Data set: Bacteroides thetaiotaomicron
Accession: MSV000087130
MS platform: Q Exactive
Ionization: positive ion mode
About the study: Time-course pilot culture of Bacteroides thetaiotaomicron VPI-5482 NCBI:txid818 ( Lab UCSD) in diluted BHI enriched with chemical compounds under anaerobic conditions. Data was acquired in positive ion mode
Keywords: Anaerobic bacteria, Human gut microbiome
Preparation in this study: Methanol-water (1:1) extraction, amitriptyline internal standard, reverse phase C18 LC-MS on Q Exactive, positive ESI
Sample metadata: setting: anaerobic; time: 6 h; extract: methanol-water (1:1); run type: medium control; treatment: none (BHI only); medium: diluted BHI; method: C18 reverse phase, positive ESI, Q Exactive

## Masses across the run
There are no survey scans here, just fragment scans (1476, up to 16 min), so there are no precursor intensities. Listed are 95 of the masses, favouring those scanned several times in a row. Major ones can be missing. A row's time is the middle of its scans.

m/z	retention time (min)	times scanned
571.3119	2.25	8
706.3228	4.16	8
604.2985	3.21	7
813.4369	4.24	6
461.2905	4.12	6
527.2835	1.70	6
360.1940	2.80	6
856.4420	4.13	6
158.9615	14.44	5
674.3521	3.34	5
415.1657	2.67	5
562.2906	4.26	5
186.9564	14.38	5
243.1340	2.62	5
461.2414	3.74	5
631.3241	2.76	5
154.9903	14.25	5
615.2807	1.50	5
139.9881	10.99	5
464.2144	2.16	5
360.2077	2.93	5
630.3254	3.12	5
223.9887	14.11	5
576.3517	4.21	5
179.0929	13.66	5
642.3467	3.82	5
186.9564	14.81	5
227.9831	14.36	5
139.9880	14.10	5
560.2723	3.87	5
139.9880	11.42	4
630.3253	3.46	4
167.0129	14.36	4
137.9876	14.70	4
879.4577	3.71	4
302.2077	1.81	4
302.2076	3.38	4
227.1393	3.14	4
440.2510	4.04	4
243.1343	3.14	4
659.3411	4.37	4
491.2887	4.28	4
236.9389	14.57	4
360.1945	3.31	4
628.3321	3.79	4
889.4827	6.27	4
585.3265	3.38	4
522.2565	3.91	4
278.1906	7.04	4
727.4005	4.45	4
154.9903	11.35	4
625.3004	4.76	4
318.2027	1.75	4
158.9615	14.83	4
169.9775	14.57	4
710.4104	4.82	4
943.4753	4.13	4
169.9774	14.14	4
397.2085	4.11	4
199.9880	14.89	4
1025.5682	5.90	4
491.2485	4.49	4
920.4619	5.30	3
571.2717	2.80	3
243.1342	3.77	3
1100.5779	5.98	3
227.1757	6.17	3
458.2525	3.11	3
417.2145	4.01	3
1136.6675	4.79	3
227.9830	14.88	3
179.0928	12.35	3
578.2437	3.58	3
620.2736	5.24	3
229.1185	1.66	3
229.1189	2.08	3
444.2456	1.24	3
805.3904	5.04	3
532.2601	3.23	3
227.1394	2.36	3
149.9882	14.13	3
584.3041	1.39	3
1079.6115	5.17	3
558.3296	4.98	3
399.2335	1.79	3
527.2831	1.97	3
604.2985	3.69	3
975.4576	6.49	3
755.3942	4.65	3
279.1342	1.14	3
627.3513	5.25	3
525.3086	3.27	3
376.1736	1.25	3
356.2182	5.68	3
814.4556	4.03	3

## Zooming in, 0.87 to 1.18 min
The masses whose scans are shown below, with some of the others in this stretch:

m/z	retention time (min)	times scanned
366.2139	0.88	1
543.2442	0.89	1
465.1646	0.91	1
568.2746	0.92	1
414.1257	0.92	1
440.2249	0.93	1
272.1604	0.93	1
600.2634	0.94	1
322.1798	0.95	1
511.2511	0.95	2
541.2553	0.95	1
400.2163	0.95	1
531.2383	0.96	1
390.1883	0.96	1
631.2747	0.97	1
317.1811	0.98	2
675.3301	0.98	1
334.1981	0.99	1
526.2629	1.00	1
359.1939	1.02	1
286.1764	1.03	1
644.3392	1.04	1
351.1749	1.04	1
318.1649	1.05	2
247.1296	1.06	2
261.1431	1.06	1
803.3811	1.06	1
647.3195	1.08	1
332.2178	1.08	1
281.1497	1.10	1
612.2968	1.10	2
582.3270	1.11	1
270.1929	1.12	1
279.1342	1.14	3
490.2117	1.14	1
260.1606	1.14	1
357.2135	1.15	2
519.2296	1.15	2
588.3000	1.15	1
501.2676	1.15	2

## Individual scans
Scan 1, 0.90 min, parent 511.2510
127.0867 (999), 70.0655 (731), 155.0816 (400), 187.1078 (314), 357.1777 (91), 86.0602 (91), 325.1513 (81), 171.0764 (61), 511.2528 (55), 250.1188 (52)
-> [M+H]+ of C22H34N6O8; a weak lead is CC(NC(=O)C1CCCN1C(=O)CNC(=O)C1CC(O)CN1C(=O)C1CCCN1C(=O)CN)C(=O)O or something close to it. Likely class: Polypeptides.
Fragment ions: 70.0655 = C4H8N+; 86.0602 = C4H8NO+; 127.0867 = C6H11N2O+; 155.0816 = C7H11N2O2+; 171.0764 = C7H11N2O3+; 187.1078 = C8H15N2O3+; 250.1188 = C12H16N3O3+; 325.1513 = C14H21N4O5+; 357.1777 = C15H25N4O6+; 511.2528 = C22H35N6O8+ (precursor)

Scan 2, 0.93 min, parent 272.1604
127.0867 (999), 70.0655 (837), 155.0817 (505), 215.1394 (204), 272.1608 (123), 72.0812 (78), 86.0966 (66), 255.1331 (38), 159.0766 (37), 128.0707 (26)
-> [M+H]+ of C12H21N3O4; a weak lead is Gly-Pro-Val, CC(C)C(NC(=O)C1CCCN1C(=O)CN)C(=O)O or something close to it. Likely class: Polypeptides.
Fragment ions: 70.0655 = C4H8N+; 72.0812 = C4H10N+; 86.0966 = C5H12N+; 127.0867 = C6H11N2O+; 155.0817 = C7H11N2O2+; 215.1394 = C10H19N2O3+; 272.1608 = C12H22N3O4+ (precursor)

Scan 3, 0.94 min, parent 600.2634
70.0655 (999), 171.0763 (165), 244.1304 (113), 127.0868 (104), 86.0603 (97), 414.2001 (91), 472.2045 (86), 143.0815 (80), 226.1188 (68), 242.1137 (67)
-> By mass alone: 171.0763 C7H11N2O3+, 143.0815 C6H11N2O2+, 127.0868 C6H11N2O+, 86.0603 C4H8NO+, 70.0655 C4H8N+. No formula scored well. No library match.

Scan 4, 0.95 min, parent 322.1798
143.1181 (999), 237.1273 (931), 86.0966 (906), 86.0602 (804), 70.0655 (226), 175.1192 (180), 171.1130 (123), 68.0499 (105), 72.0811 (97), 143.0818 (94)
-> By mass alone: 171.1130 C8H15N2O2+, 143.1181 C7H15N2O+, 143.0818 C6H11N2O2+, 86.0966 C5H12N+, 86.0602 C4H8NO+, 72.0811 C4H10N+, 70.0655 C4H8N+, 68.0499 C4H6N+. Tentative formulas, best first: C13H28N3O4S+, score 0.46. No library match.

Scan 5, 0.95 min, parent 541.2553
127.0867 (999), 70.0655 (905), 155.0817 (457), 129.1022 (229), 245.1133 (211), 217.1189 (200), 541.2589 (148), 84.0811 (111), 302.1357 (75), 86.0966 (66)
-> By mass alone: 155.0817 C7H11N2O2+, 129.1022 C6H13N2O+, 127.0867 C6H11N2O+, 86.0966 C5H12N+, 84.0811 C5H10N+, 70.0655 C4H8N+. Tentative formulas, best first: C29H37N2O8+, score 0.48. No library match.

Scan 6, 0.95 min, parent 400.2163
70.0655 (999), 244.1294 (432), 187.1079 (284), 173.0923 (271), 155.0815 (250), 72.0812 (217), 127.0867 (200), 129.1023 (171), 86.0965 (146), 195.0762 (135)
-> By mass alone: 173.0923 C7H13N2O3+, 155.0815 C7H11N2O2+, 129.1023 C6H13N2O+, 127.0867 C6H11N2O+, 86.0965 C5H12N+, 72.0812 C4H10N+, 70.0655 C4H8N+. No formula scored well. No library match.

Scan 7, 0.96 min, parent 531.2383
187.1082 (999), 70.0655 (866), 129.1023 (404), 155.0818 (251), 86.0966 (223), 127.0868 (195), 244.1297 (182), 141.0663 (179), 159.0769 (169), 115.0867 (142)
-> By mass alone: 159.0769 C6H11N2O3+, 155.0818 C7H11N2O2+, 141.0663 C6H9N2O2+, 129.1023 C6H13N2O+, 127.0868 C6H11N2O+, 115.0867 C5H11N2O+, 86.0966 C5H12N+, 70.0655 C4H8N+. No formula scored well. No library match.

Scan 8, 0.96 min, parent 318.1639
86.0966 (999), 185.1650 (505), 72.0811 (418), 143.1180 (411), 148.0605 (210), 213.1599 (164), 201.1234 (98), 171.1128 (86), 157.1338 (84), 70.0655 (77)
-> By mass alone: 157.1338 C8H17N2O+, 143.1180 C7H15N2O+, 86.0966 C5H12N+, 72.0811 C4H10N+, 70.0655 C4H8N+. Tentative formulas, best first: C17H24N3OS+, score 0.50. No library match.

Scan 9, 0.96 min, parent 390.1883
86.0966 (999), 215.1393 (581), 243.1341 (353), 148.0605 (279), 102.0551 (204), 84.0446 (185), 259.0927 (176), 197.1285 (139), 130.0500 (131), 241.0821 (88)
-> [M+H]+ of C16H27N3O8; a weak lead is Leu-Glu-Glu, CC(C)CC(N)C(=O)NC(CCC(=O)O)C(=O)NC(CCC(=O)O)C(=O)O or something close to it. Likely class: Polypeptides.
Ranked candidates for C16H27N3O8 [M+H]+: Leu-Glu-Glu, CC(C)CC(N)C(=O)NC(CCC(=O)O)C(=O)NC(CCC(=O)O)C(=O)O 40%; Ile-Glu-Glu, CCC(C)C(N)C(=O)NC(CCC(=O)O)C(=O)NC(CCC(=O)O)C(=O)O 6%; not listed 54%
Fragment ions: 84.0446 = C4H6NO+; 86.0966 = C5H12N+; 102.0551 = C4H8NO2+; 130.0500 = C5H8NO3+; 148.0605 = C5H10NO4+; 197.1285 = C10H17N2O2+; 215.1393 = C10H19N2O3+; 241.0821 = C10H13N2O5+; 243.1341 = C11H19N2O4+; 259.0927 = C10H15N2O6+

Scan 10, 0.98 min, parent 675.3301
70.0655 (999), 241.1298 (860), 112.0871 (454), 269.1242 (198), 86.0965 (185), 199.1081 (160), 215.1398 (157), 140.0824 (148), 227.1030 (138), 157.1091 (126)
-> [M+H]+ of C27H46N8O12; a weak lead is CC(C)CC(NC(=O)C(CCC(=O)O)NC(=O)C(N)CCCN=C(N)N)C(=O)NC(CCC(=O)O)C(=O)NC(CCC(=O)O)C(=O)O or something close to it. Likely class: Polypeptides.
Fragment ions: 70.0655 = C4H8N+; 86.0965 = C5H12N+; 112.0871 = C5H10N3+; 140.0824 = C6H10N3O+; 157.1091 = C6H13N4O+; 199.1081 = C9H15N2O3+; 215.1398 = C10H19N2O3+; 227.1030 = C10H15N2O4+; 241.1298 = C10H17N4O3+

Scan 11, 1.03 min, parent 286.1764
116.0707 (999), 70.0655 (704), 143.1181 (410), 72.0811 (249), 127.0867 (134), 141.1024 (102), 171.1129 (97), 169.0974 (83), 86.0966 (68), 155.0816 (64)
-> [M+H]+ of C13H23N3O4; a weak lead is Ala-Val-Pro, CC(N)C(=O)NC(C(=O)N1CCCC1C(=O)O)C(C)C or something close to it. Likely class: Carboxylic acids and derivatives.
Fragment ions: 70.0655 = C4H8N+; 72.0811 = C4H10N+; 86.0966 = C5H12N+; 116.0707 = C5H10NO2+; 127.0867 = C6H11N2O+; 141.1024 = C7H13N2O+; 143.1181 = C7H15N2O+; 155.0816 = C7H11N2O2+; 169.0974 = C8H13N2O2+; 171.1129 = C8H15N2O2+

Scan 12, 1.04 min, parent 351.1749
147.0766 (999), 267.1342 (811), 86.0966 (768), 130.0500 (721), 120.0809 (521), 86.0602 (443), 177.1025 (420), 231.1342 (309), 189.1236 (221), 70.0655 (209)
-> Best ion formula, uncertain: C14H27N2O8+. A better scan would help confirm this.
Fragment ions: 70.0655 = C4H8N+; 86.0602 = C4H8NO+; 86.0966 = C5H12N+; 120.0809 = C8H10N+; 130.0500 = C5H8NO3+; 147.0766 = C5H11N2O3+; 177.1025 = C10H13N2O+; 189.1236 = C8H17N2O3+; 231.1342 = C10H19N2O4+; 267.1342 = C13H19N2O4+

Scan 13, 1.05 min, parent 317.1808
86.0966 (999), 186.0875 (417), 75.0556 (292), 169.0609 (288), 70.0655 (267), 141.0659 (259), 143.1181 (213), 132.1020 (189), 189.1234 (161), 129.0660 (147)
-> Ion C13H25N4O5+, likely [M+H]+ of C13H24N4O5; structure open.
Fragment ions: 70.0655 = C4H8N+; 75.0556 = C2H7N2O+; 86.0966 = C5H12N+; 129.0660 = C5H9N2O2+; 132.1020 = C6H14NO2+; 141.0659 = C6H9N2O2+; 143.1181 = C7H15N2O+; 169.0609 = C7H9N2O3+; 186.0875 = C7H12N3O3+; 189.1234 = C8H17N2O3+

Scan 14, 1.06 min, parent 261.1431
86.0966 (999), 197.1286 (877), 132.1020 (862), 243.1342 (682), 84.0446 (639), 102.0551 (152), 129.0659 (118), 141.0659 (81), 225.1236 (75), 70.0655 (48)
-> By mass alone: 141.0659 C6H9N2O2+, 132.1020 C6H14NO2+, 129.0659 C5H9N2O2+, 102.0551 C4H8NO2+, 86.0966 C5H12N+, 84.0446 C4H6NO+. No formula scored well. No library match.

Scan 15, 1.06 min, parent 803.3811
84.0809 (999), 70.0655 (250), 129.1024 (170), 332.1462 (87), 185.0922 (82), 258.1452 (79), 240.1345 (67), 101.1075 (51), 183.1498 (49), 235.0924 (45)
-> Ion C33H55N8O15+, likely [M+H]+ of C33H54N8O15; structure open.
Ranked candidates for C33H54N8O15 [M+H]+: CC(C)C(NC(=O)C(CC(=O)O)NC(=O)C(CCC(=O)O)NC(=O)C(N)CCCCN)C(=O)N1CCCC1C(=O)NC(CO)C(=O)NC(CCC(=O)O)C(=O)O (in silico) 20%; not listed 80%
Fragment ions: 70.0655 = C4H8N+; 84.0809 = C5H10N+; 101.1075 = C5H13N2+; 129.1024 = C6H13N2O+; 183.1498 = C10H19N2O+; 185.0922 = C8H13N2O3+; 235.0924 = C8H15N2O6+; 240.1345 = C11H18N3O3+; 258.1452 = C11H20N3O4+

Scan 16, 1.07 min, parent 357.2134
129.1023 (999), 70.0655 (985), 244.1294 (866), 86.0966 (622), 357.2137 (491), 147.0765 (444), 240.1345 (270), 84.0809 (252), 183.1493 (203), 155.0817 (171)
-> Ion C16H29N4O5+, likely [M+H]+ of C16H28N4O5; structure open.
Ranked candidates for C16H28N4O5 [M+H]+: Leu-Pro-Gln, CC(C)CC(N)C(=O)N1CCCC1C(=O)NC(CCC(N)=O)C(=O)O 15%; Ile-Pro-Gln, CCC(C)C(N)C(=O)N1CCCC1C(=O)NC(CCC(N)=O)C(=O)O 12%; not listed 73%
Fragment ions: 70.0655 = C4H8N+; 84.0809 = C5H10N+; 86.0966 = C5H12N+; 129.1023 = C6H13N2O+; 147.0765 = C5H11N2O3+; 155.0817 = C7H11N2O2+; 183.1493 = C10H19N2O+; 240.1345 = C11H18N3O3+; 244.1294 = C10H18N3O4+; 357.2137 = C16H29N4O5+ (precursor)

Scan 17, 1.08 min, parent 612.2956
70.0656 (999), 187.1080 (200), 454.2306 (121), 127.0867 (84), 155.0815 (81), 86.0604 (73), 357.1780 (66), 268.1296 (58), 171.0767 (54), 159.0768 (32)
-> Ion C26H42N7O10+, likely [M+H]+ of C26H41N7O10; structure open. Likely class: Polypeptides.
Fragment ions: 70.0656 = C4H8N+; 86.0604 = C4H8NO+; 127.0867 = C6H11N2O+; 155.0815 = C7H11N2O2+; 171.0767 = C7H11N2O3+; 187.1080 = C8H15N2O3+; 268.1296 = C12H18N3O4+; 357.1780 = C15H25N4O6+; 454.2306 = C20H32N5O7+

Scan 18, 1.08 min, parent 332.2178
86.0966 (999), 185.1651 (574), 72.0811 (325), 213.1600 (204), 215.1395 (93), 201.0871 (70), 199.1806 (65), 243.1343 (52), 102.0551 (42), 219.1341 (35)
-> Ion C15H30N3O5+, likely [M+H]+ of C15H29N3O5; structure open.
Ranked candidates for C15H29N3O5 [M+H]+: Ile-Ile-Ser, CCC(C)C(N)C(=O)NC(C(=O)NC(CO)C(=O)O)C(C)CC 9%; Ile-Leu-Ser, CCC(C)C(N)C(=O)NC(CC(C)C)C(=O)NC(CO)C(=O)O 8%; Leu-Ile-Ser, CCC(C)C(NC(=O)C(N)CC(C)C)C(=O)NC(CO)C(=O)O 7%; Leu-Leu-Ser, CC(C)CC(N)C(=O)NC(CC(C)C)C(=O)NC(CO)C(=O)O 5%; not listed 71%
Fragment ions: 72.0811 = C4H10N+; 86.0966 = C5H12N+; 102.0551 = C4H8NO2+; 185.1651 = C10H21N2O+; 199.1806 = C11H23N2O+; 201.0871 = C8H13N2O4+; 213.1600 = C11H21N2O2+; 215.1395 = C10H19N2O3+; 243.1343 = C11H19N2O4+

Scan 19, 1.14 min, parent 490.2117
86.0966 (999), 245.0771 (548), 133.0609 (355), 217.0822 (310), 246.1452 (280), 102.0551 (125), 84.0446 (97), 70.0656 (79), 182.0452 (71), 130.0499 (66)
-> Probably not a sample metabolite as such: magnesium adduct ion, MgC18H34N4O10+.

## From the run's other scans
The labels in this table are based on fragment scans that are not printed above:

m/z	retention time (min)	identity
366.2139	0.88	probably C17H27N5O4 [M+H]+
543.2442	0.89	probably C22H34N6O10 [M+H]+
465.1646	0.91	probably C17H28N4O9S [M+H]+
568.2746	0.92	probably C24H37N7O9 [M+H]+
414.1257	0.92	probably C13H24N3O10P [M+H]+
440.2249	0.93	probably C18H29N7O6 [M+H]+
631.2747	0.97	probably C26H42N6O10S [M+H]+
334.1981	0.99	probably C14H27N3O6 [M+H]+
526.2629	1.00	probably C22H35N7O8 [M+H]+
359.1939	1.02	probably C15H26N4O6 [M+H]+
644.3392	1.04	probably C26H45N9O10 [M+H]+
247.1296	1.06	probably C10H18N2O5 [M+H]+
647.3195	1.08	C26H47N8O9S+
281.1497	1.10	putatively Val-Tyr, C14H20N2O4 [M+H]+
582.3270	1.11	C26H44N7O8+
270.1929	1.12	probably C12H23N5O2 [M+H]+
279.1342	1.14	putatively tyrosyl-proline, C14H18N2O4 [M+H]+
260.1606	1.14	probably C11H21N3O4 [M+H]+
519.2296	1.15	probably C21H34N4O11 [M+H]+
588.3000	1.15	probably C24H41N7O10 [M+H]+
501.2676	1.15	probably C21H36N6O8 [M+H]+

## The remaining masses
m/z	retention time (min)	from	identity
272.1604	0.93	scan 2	tentatively Gly-Pro-Val or an isomer, C12H21N3O4 [M+H]+
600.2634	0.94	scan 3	unassigned
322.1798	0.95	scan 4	unassigned
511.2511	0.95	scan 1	tentatively CC(NC(=O)C1CCCN1C(=O)CNC(=O)C1CC(O)CN1C(=O)C1CCCN1C(=O)CN)C(=O)O or an isomer, C22H34N6O8 [M+H]+
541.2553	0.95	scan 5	unassigned
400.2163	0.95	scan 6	unassigned
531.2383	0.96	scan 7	unassigned
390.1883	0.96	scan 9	tentatively Leu-Glu-Glu or an isomer, C16H27N3O8 [M+H]+
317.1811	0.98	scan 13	probably C13H24N4O5 [M+H]+
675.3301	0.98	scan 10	tentatively CC(C)CC(NC(=O)C(CCC(=O)O)NC(=O)C(N)CCCN=C(N)N)C(=O)NC(CCC(=O)O)C(=O)NC(CCC(=O)O)C(=O)O or an isomer, C27H46N8O12 [M+H]+
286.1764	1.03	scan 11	tentatively Ala-Val-Pro or an isomer, C13H23N3O4 [M+H]+
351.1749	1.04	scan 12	tentatively C14H27N2O8+
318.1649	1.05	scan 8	unassigned
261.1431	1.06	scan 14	unassigned
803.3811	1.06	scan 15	probably C33H54N8O15 [M+H]+
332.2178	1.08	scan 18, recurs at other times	probably C15H29N3O5 [M+H]+ (perhaps background, or a peak's tail)
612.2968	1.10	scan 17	probably C26H41N7O10 [M+H]+
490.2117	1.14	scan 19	probably a magnesium adduct ion
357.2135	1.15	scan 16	probably C16H28N4O5 [M+H]+